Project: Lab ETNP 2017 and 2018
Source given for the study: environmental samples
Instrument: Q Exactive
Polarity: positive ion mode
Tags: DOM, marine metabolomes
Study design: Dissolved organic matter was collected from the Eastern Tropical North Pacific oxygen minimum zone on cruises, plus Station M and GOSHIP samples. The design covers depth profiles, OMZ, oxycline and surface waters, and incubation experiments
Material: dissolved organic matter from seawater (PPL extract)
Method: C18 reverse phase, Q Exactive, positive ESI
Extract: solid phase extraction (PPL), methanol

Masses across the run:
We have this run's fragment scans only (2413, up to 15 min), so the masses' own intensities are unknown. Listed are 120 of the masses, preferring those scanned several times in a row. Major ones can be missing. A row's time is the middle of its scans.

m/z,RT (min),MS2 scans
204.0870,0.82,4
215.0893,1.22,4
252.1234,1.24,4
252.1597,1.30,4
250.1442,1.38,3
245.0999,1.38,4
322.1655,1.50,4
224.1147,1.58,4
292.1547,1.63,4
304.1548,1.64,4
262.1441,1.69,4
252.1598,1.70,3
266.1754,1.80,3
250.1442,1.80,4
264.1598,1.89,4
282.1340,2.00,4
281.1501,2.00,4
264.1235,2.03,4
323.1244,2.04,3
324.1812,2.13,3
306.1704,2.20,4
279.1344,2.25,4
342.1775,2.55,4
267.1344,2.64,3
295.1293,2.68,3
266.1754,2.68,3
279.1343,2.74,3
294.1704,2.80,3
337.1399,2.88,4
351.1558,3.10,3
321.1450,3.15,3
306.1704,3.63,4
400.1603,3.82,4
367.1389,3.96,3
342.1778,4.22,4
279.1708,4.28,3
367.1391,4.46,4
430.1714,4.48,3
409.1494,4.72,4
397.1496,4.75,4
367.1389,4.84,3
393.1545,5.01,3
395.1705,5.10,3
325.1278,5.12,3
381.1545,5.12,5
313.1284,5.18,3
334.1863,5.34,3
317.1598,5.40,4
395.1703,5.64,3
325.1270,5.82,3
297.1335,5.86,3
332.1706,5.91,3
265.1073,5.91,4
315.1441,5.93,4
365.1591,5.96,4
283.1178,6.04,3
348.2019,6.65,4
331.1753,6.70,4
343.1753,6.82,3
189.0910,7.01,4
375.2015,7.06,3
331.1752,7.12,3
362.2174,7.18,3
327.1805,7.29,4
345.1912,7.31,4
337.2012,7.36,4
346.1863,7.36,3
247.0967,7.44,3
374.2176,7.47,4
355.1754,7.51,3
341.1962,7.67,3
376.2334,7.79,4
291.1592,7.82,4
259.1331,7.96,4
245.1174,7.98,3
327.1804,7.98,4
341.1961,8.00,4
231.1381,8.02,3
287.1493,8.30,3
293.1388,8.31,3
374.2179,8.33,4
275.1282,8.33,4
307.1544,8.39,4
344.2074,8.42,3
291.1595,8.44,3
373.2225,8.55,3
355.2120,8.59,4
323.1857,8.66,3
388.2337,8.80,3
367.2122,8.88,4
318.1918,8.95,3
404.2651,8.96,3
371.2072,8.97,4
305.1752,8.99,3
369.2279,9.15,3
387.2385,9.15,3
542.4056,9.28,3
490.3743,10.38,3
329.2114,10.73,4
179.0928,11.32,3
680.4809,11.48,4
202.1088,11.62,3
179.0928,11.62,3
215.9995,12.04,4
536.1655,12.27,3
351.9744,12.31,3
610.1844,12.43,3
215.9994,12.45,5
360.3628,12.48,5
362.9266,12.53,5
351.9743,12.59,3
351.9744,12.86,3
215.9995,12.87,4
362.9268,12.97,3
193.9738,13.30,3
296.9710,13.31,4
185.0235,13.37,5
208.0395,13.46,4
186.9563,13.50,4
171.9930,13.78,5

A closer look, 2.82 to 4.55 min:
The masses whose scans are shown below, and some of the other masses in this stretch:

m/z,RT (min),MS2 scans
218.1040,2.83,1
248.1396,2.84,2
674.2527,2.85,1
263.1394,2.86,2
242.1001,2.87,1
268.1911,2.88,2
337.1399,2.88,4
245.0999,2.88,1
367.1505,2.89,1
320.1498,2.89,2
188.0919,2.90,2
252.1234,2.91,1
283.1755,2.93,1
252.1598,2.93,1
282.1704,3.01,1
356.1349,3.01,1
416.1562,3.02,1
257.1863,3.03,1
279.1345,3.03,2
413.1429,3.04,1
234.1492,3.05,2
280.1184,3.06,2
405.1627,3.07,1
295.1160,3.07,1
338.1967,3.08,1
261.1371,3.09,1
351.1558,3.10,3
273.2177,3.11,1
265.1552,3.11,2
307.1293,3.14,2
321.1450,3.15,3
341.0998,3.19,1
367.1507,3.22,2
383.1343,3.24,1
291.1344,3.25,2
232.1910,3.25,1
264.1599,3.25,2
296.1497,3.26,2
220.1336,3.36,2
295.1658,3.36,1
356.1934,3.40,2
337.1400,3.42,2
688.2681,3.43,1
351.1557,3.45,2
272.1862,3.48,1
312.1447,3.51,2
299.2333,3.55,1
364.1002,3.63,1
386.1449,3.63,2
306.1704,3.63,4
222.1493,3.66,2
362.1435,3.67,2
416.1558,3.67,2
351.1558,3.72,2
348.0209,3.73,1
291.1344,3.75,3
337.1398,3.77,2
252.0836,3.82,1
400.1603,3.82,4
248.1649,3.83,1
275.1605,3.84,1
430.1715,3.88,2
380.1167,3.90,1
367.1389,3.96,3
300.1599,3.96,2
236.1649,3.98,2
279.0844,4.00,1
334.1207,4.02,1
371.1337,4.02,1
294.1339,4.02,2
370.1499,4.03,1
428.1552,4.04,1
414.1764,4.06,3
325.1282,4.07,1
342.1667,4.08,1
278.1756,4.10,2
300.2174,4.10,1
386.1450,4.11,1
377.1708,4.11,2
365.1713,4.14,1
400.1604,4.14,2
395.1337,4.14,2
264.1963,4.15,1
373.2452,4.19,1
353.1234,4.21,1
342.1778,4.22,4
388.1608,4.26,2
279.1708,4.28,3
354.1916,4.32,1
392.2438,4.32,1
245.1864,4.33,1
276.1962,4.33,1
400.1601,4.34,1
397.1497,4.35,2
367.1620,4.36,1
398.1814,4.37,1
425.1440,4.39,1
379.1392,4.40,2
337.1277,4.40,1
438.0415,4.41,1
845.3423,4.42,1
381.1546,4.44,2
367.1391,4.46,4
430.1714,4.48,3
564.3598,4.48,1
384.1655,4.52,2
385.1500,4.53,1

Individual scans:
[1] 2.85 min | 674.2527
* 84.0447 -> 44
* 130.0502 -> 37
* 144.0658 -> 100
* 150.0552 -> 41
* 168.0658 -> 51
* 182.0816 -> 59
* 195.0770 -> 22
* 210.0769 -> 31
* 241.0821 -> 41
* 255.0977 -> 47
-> C27H40N5O15+; most likely C27H39N5O15 as [M+H]+. No structure assigned.
Peaks:
- 84.0447: C4H6NO+
- 130.0502: C5H8NO3+
- 144.0658: C6H10NO3+
- 150.0552: C8H8NO2+
- 168.0658: C8H10NO3+
- 182.0816: C9H12NO3+
- 195.0770: C9H11N2O3+
- 241.0821: C10H13N2O5+
- 255.0977: C11H15N2O5+

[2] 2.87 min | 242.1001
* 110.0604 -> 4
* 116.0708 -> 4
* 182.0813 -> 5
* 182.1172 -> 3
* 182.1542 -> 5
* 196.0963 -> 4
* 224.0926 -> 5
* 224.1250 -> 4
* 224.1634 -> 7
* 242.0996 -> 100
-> Best ion formula, uncertain: C9H17NNaO5+. This ion alone may not settle the call.
Peaks:
- 110.0604: C6H8NO+
- 116.0708: C5H10NO2+
- 182.0813: C9H12NO3+
- 242.0996: C9H17NNaO5+ (precursor)

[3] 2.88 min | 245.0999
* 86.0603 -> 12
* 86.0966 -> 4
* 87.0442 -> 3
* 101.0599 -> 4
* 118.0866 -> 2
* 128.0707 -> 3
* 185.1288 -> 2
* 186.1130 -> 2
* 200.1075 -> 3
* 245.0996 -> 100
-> Low-mass fragments fit 128.0707 C6H10NO2+, 101.0599 C5H9O2+, 87.0442 C4H7O2+, 86.0966 C5H12N+, 86.0603 C4H8NO+.

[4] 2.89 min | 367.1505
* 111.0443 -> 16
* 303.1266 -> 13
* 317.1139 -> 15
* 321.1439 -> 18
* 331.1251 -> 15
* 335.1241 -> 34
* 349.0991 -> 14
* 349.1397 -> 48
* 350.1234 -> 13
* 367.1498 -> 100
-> Best ion formula, uncertain: C17H23N2O7+.
Peaks:
- 111.0443: C6H7O2+
- 317.1139: C16H17N2O5+
- 321.1439: C16H21N2O5+ (CH2O2 lost)
- 335.1241: C16H19N2O6+ (CH4O lost)
- 349.1397: C17H21N2O6+ (H2O lost)
- 350.1234: C17H20NO7+ (NH3 lost)
- 367.1498: C17H23N2O7+ (precursor)

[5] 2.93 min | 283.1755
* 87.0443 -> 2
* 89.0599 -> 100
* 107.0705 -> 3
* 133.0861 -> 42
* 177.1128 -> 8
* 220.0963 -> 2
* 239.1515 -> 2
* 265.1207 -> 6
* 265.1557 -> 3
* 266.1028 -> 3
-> [M+H]+ of C12H26O7, probably Hexaethylene glycol, OCCOCCOCCOCCOCCOCCO. Class: Organooxygen compounds.
Peaks:
- 89.0599: C4H9O2+ from *CCOCCO
- 133.0861: C6H13O3+ from *CCOCCOCCO
- 177.1128: C8H17O4+ from *CCOCCOCCOCCO
Chance of each structure for C12H26O7 [M+H]+:
- Hexaethylene glycol, OCCOCCOCCOCCOCCOCCO 83%
- something else 17%

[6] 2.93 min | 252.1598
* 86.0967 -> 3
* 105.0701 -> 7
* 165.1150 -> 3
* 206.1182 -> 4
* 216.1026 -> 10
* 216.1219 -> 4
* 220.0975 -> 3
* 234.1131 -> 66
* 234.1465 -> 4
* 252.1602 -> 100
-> Ion formula C14H22NO3+; adduct and structure open. A better scan would help confirm this.

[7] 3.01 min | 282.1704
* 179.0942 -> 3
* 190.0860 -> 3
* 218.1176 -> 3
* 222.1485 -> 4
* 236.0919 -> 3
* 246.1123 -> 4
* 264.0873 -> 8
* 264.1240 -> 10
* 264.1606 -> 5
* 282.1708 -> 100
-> C15H24NO4+; most likely C15H23NO4 as [M+H]+. No structure assigned.

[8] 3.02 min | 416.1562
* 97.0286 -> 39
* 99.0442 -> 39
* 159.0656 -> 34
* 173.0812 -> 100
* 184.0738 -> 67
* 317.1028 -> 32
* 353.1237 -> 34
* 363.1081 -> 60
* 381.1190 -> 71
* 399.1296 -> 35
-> Mass differences fit NH3 to 399.1296, H2O + NH3 to 381.1190. Formula candidates: C18H26NO10+ 0.79. Under C18H26NO10+: fragment formulas: 399.1296 C18H23O10+, 381.1190 C18H21O9+, 363.1081 C18H19O8+, 353.1237 C17H21O8+, 317.1028 C17H17O6+, 173.0812 C8H13O4+, 159.0656 C7H11O4+, 99.0442 C5H7O2+, 97.0286 C5H5O2+.

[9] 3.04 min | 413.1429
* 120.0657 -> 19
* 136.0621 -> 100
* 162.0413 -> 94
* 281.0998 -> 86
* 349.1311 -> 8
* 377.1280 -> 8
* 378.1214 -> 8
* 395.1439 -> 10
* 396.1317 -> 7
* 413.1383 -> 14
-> [M+H]+ of C15H20N6O8, probably N6-Threonylcarbamoyladenosine, CC(O)C(NC(=O)Nc1ncnc2c1ncn2C1OC(CO)C(O)C1O)C(=O)O. Class: Purine nucleosides.
Peaks:
- 120.0657: C4H10NO3+ from *NC(C(=O)O)C(C)O
- 136.0621: C5H6N5+ protonated adenine
- 162.0413: C6H4N5O+
- 281.0998: C10H13N6O4+ from *n1cnc2c(NC(=O)NC(C(=O)O)C(C)O)ncnc21
- 413.1383: C15H21N6O8+ (precursor)
Chance of each structure for C15H20N6O8 [M+H]+:
- N6-Threonylcarbamoyladenosine, CC(O)C(NC(=O)Nc1ncnc2c1ncn2C1OC(CO)C(O)C1O)C(=O)O 72%
- something else 28%

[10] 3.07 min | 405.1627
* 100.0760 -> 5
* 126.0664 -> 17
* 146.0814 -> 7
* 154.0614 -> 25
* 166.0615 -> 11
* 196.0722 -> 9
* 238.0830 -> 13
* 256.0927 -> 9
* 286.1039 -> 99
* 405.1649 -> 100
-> Low-mass fragments fit 154.0614 C6H8N3O2+, 146.0814 C6H12NO3+, 126.0664 C5H8N3O+, 100.0760 C5H10NO+.

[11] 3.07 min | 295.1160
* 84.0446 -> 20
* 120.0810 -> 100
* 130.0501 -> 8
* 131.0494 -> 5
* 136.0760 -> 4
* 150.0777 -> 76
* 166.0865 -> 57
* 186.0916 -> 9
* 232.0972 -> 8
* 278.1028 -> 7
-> Low-mass fragments fit 166.0865 C9H12NO2+, 150.0777 C6H8N5+, 130.0501 C5H8NO3+, 120.0810 C8H10N+, 84.0446 C4H6NO+.

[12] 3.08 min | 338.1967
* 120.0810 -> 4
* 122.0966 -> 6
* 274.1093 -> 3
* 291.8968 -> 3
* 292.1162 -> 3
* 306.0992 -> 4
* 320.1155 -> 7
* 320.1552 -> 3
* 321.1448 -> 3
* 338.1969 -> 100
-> Best ion formula, uncertain: C18H28NO5+.

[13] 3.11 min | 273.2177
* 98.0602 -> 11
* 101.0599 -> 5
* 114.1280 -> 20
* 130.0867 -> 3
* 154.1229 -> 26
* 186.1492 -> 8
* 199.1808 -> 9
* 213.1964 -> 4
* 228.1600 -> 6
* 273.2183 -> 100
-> Best ion formula, uncertain: C14H29N2O3+.
Peaks:
- 98.0602: C5H8NO+
- 101.0599: C5H9O2+
- 114.1280: C7H16N+
- 130.0867: C6H12NO2+
- 154.1229: C9H16NO+
- 186.1492: C10H20NO2+ (C4H9NO lost)
- 199.1808: C11H23N2O+ (C3H6O2 lost)
- 213.1964: C12H25N2O+ (C2H4O2 lost)
- 228.1600: C12H22NO3+ (C2H7N lost)
- 273.2183: C14H29N2O3+ (precursor)

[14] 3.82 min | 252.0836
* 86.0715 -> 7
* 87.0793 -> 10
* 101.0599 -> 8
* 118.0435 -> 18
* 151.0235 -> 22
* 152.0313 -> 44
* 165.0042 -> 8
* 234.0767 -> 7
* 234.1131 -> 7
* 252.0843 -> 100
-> Formula candidates: C8H18N3O2S2+ 0.72. Top candidate: [M+H]+ of C8H17N3O2S2. Under C8H18N3O2S2+: peaks explained: 165.0042 C5H9O2S2+, 152.0313 C3H10N3S2+, 118.0435 C3H8N3S+, 101.0599 C5H9O2+, 86.0715 C3H8N3+.

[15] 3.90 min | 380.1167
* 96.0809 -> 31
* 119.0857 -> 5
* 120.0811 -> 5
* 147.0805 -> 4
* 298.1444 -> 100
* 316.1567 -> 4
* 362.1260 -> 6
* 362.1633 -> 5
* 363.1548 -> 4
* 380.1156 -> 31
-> Formula candidates: C18H22NO6S+ 0.77. Top candidate: [M+H]+ of C18H21NO6S. Under C18H22NO6S+: peaks explained: 298.1444 C18H20NO3+, 120.0811 C8H10N+, 119.0857 C9H11+, 96.0809 C6H10N+.

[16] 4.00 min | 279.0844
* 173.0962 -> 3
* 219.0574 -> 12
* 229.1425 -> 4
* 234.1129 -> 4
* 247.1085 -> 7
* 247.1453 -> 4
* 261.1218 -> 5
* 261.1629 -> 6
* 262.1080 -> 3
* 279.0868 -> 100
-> No annotation.

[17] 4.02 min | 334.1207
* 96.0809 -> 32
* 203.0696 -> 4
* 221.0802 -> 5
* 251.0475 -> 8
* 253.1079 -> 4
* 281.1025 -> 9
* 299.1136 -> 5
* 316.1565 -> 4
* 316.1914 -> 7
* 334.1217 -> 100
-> Probably not a sample metabolite as such: calcium adduct ion, CaC15H22N2O4+.

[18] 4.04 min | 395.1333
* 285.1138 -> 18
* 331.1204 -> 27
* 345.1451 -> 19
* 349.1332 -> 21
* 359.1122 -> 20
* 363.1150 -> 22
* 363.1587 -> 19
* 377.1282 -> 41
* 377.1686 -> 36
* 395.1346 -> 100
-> C19H23O9+; most likely C19H22O9 as [M+H]+. No structure assigned.

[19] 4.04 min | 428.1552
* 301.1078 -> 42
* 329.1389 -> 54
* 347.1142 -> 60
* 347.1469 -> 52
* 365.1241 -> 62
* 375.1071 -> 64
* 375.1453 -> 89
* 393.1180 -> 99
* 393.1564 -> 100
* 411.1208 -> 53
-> Ion formula C19H26NO10+; adduct and structure open.
Peaks:
- 301.1078: C17H17O5+
- 347.1142: C18H19O7+
- 365.1241: C18H21O8+ (CH5NO2 lost)
- 375.1071: C19H19O8+ (2 H2O + NH3 lost)
- 393.1180: C19H21O9+ (H2O + NH3 lost)

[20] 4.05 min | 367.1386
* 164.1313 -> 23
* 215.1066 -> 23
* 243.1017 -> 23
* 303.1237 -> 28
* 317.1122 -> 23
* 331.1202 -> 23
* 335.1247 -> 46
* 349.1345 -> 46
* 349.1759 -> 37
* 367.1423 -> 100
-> Mass differences fit CH2O2 + H2O to 303.1237.

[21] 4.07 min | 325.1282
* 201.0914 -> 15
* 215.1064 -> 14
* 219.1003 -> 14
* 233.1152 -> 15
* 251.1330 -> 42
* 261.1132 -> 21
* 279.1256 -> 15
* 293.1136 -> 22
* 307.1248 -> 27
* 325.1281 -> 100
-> C16H21O7+; most likely C16H20O7 as [M+H]+. No structure assigned.
Peaks:
- 201.0914: C13H13O2+
- 215.1064: C14H15O2+
- 261.1132: C15H17O4+ (CH2O2 + H2O lost)
- 325.1281: C16H21O7+ (precursor)

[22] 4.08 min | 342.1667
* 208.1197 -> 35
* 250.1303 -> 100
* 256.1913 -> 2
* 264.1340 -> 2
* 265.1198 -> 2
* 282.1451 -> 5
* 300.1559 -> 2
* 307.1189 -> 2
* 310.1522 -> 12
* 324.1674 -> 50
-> Best ion formula, uncertain: C15H24N3O6+. A better scan would help confirm this.

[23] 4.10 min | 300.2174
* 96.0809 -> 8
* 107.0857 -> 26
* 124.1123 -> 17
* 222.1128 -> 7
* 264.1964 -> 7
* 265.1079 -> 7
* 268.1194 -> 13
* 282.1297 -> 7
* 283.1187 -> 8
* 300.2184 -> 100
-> Ion formula C16H30NO4+; adduct and structure open. A better scan would help confirm this.

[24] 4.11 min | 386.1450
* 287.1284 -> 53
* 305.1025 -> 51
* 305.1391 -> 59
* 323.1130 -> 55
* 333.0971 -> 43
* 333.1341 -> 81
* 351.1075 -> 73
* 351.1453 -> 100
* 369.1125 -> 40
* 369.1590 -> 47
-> Ion formula C17H24NO9+; adduct and structure open.
Peaks:
- 305.1025: C16H17O6+
- 323.1130: C16H19O7+ (CH5NO2 lost)
- 333.0971: C17H17O7+ (2 H2O + NH3 lost)
- 351.1075: C17H19O8+ (H2O + NH3 lost)

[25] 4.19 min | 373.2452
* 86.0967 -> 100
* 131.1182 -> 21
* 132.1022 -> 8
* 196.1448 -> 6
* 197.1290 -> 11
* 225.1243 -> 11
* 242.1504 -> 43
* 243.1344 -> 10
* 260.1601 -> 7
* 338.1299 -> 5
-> Tentatively Gln-Leu-Ile, CCC(C)C(NC(=O)C(CC(C)C)NC(=O)C(N)CCC(N)=O)C(=O)O or a related isomer (C17H32N4O5, [M+H]+).
Peaks:
- 86.0967: C5H12N+
- 131.1182: C6H15N2O+
- 132.1022: C6H14NO2+
- 196.1448: C10H18N3O+
- 197.1290: C10H17N2O2+
- 225.1243: C11H17N2O3+
- 242.1504: C11H20N3O3+
- 243.1344: C11H19N2O4+
- 260.1601: C11H22N3O4+

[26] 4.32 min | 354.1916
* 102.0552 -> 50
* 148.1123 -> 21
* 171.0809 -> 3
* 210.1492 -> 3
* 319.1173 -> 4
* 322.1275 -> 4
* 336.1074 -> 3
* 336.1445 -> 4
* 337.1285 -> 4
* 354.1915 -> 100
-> Best ion formula, uncertain: C18H28NO6+.
Peaks:
- 102.0552: C4H8NO2+
- 148.1123: C10H14N+
- 171.0809: C12H11O+
- 210.1492: C12H20NO2+
- 354.1915: C18H28NO6+ (precursor)

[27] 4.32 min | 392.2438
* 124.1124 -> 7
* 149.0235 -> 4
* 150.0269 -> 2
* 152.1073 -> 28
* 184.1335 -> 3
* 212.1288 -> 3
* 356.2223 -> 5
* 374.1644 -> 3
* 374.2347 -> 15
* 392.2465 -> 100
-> Mass differences fit 2 H2O to 356.2223. Low-mass fragments fit 152.1073 C9H14NO+, 124.1124 C8H14N+.

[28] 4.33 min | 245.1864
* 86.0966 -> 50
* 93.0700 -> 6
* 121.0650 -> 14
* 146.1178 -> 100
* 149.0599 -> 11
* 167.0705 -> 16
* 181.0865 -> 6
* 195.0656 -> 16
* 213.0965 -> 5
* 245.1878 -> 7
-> [M+H]+ of C12H24N2O3; probably Leucylleucine, CC(C)CC(N)C(=O)NC(CC(C)C)C(=O)O or a near isomer. Class: Carboxylic acids and derivatives. A better scan would help confirm this.
Peaks:
- 86.0966: C5H12N+
- 93.0700: C7H9+
- 121.0650: C8H9O+
- 146.1178: C7H16NO2+ (C5H9NO lost)
- 245.1878: C12H25N2O3+ (precursor)
Chance of each structure for C12H24N2O3 [M+H]+:
- Leucylleucine, CC(C)CC(N)C(=O)NC(CC(C)C)C(=O)O 19%
- H-Leu-Ile-OH, CCC(C)C(NC(=O)C(N)CC(C)C)C(=O)O 9%
- H-Ile-Leu-OH, CCC(C)C(N)C(=O)NC(CC(C)C)C(=O)O 5%
- Isoleucylisoleucine, CCC(C)C(N)C(=O)NC(C(=O)O)C(C)CC 3%
- something else 64%

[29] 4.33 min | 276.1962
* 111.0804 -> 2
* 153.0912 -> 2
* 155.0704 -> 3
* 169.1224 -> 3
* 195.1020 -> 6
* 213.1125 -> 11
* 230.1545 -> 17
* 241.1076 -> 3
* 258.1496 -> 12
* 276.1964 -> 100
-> C17H26NO2+; most likely C17H25NO2 as [M+H]+. No structure assigned.

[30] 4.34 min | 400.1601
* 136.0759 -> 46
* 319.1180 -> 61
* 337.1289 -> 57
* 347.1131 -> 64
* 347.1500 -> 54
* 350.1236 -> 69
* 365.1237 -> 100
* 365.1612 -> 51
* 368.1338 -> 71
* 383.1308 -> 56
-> Best ion formula, uncertain: C18H26NO9+.
Peaks:
- 319.1180: C17H19O6+
- 337.1289: C17H21O7+ (CH5NO2 lost)
- 347.1131: C18H19O7+ (2 H2O + NH3 lost)
- 350.1236: C17H20NO7+
- 365.1237: C18H21O8+ (H2O + NH3 lost)
- 368.1338: C17H22NO8+ (CH4O lost)

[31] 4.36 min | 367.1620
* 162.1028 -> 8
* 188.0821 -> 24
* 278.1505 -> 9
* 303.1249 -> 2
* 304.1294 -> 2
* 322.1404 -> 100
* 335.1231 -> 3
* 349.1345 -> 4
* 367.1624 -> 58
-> Best ion formula, uncertain: C16H23N4O6+.
Peaks:
- 162.1028: C9H12N3+
- 188.0821: C10H10N3O+
- 278.1505: C14H20N3O3+ (C2H3NO3 lost)
- 322.1404: C15H20N3O5+ (CH3NO lost)
- 367.1624: C16H23N4O6+ (precursor)

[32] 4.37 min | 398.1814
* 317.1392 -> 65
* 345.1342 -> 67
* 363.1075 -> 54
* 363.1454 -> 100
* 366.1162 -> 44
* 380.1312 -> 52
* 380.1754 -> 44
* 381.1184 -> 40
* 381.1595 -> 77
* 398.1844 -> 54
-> Mass differences fit H2O + NH3 to 363.1454.

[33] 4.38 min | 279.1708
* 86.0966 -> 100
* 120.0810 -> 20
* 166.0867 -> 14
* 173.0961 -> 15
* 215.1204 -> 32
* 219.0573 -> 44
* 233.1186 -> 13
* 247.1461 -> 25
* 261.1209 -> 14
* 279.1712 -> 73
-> C15H23N2O3+; most likely C15H22N2O3 as [M+H]+. No structure assigned.
Peaks:
- 86.0966: C5H12N+
- 120.0810: C8H10N+
- 166.0867: C9H12NO2+
- 173.0961: C12H13O+
- 279.1712: C15H23N2O3+ (precursor)
Chance of each structure for C15H22N2O3 [M+H]+:
- tolycaine, CCN(CC)CC(=O)Nc1c(C)cccc1C(=O)OC 24%
- H-Leu-Phe-OH, CC(C)CC(N)C(=O)NC(Cc1ccccc1)C(=O)O 18%
- H-Ile-Phe, CCC(C)C(N)C(=O)NC(Cc1ccccc1)C(=O)O 8%
- something else 50%

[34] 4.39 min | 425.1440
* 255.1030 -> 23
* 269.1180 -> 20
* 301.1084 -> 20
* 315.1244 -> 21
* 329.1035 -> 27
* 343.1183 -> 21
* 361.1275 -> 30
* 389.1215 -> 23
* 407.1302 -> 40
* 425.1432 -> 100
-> C20H25O10+; most likely C20H24O10 as [M+H]+. No structure assigned.
Peaks:
- 269.1180: C17H17O3+
- 301.1084: C17H17O5+
- 329.1035: C18H17O6+
- 343.1183: C19H19O6+
- 361.1275: C19H21O7+ (CH2O2 + H2O lost)
- 425.1432: C20H25O10+ (precursor)

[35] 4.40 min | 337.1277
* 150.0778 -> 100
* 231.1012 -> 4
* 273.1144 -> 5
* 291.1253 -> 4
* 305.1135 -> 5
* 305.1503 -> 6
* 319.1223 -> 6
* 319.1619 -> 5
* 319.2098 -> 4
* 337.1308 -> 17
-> Best ion formula, uncertain: C17H21O7+. A better scan would help confirm this. Much of the strong signal is not assigned to this ion.

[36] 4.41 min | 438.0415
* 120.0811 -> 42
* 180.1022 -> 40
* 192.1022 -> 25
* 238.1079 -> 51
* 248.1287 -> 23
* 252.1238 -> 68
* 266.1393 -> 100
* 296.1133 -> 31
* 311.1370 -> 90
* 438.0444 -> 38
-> Low-mass fragments fit 120.0811 C8H10N+.

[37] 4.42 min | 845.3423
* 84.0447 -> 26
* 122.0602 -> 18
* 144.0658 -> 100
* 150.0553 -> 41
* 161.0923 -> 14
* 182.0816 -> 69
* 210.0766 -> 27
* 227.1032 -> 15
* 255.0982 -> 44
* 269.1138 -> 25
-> Low-mass fragments fit 161.0923 C6H13N2O3+, 144.0658 C6H10NO3+, 122.0602 C7H8NO+, 84.0447 C4H6NO+.

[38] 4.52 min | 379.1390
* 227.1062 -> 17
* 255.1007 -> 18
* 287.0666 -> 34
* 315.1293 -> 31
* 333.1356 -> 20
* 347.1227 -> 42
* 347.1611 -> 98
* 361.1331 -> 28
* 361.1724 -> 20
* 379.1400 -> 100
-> Ion formula C19H23O8+; adduct and structure open. A better scan would help confirm this.

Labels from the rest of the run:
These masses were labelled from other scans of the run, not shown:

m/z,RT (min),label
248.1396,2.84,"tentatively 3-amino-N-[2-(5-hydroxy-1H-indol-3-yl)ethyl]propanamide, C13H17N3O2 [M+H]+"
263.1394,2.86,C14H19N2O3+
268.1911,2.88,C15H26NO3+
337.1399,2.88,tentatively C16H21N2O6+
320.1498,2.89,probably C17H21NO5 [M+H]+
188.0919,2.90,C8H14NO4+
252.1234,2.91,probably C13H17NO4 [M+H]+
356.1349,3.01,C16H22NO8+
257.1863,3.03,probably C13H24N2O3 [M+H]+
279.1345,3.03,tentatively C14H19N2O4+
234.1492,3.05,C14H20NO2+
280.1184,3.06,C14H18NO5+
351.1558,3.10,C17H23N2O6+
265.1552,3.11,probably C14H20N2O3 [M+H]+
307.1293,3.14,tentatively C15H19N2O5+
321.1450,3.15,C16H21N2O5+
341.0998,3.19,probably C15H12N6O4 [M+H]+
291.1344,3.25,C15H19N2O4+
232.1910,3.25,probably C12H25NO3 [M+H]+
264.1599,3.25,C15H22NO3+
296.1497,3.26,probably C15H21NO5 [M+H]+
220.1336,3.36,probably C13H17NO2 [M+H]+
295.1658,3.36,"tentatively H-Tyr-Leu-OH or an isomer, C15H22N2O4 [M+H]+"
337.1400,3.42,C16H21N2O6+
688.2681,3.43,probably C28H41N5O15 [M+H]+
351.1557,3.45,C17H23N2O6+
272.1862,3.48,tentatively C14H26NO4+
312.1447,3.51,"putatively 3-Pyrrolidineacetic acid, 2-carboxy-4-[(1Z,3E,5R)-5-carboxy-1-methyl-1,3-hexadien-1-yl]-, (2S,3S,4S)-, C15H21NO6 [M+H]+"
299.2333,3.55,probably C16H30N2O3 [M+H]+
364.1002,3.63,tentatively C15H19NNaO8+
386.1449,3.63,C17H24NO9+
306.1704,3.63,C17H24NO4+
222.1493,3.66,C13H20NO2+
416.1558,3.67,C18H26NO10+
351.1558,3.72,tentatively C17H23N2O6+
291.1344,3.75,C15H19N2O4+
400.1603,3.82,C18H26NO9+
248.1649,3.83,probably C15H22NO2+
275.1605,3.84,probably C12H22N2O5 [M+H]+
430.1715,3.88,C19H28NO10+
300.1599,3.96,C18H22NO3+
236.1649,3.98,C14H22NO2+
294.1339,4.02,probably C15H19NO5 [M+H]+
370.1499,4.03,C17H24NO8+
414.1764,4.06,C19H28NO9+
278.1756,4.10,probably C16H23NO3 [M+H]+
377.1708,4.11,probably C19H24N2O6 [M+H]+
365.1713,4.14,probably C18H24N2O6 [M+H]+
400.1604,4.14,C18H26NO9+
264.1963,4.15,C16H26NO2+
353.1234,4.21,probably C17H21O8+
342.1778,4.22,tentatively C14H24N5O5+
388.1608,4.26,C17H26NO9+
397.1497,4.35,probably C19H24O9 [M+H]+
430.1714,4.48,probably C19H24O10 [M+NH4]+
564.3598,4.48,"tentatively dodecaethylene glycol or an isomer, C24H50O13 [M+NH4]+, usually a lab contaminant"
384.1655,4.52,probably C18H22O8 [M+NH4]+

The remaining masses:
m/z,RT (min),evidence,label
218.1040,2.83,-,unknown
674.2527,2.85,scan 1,probably C27H39N5O15 [M+H]+
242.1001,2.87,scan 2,tentatively C9H17NNaO5+
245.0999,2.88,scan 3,unknown
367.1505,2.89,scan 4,tentatively C17H23N2O7+
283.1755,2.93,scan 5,"likely Hexaethylene glycol, C12H26O7 [M+H]+, usually a lab contaminant"
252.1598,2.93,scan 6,probably C14H22NO3+
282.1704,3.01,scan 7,probably C15H23NO4 [M+H]+
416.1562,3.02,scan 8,unknown
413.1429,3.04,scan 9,"likely N6-Threonylcarbamoyladenosine, C15H20N6O8 [M+H]+"
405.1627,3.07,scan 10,unknown
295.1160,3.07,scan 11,unknown
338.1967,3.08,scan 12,tentatively C18H28NO5+
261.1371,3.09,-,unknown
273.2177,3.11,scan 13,tentatively C14H29N2O3+
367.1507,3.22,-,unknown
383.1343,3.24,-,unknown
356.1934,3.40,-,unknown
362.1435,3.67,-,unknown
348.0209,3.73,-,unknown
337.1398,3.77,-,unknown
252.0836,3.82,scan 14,unknown
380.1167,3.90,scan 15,unknown
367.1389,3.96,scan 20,unknown
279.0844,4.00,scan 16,unknown
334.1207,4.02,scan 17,probably a calcium adduct ion
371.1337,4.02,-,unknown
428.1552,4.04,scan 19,C19H26NO10+
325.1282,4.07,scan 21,probably C16H20O7 [M+H]+
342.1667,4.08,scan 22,tentatively C15H24N3O6+
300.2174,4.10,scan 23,probably C16H30NO4+
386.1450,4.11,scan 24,C17H24NO9+
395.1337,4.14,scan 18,probably C19H22O9 [M+H]+
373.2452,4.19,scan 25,"tentatively Gln-Leu-Ile or an isomer, C17H32N4O5 [M+H]+"
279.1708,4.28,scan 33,probably C15H22N2O3 [M+H]+
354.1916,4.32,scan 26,tentatively C18H28NO6+
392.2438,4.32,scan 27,unknown
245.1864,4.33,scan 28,"likely Leucylleucine or an isomer, C12H24N2O3 [M+H]+"
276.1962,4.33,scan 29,probably C17H25NO2 [M+H]+
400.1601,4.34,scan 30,tentatively C18H26NO9+
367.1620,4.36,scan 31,tentatively C16H23N4O6+
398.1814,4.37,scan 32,unknown
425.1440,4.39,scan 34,probably C20H24O10 [M+H]+
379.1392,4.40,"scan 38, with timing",probably [M+H-H2O]+ of the molecule that gives 397.1497 (C19H24O9)
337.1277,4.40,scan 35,tentatively C17H21O7+ (the spectrum may be mixed)
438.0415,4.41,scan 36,unknown
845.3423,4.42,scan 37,unknown
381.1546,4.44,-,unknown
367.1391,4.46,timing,probably [M+H]+ of the molecule that gives 384.1655 (C18H22O8)
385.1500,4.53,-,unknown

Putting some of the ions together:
- At 4.35 min, 2 masses probably come from one molecule, C19H24O9: 397.1497 [M+H]+ and 379.1392 [M+H-H2O]+.
- At 4.52 min, 2 masses probably come from one molecule, C18H22O8: 384.1655 [M+NH4]+ and 367.1391 [M+H]+.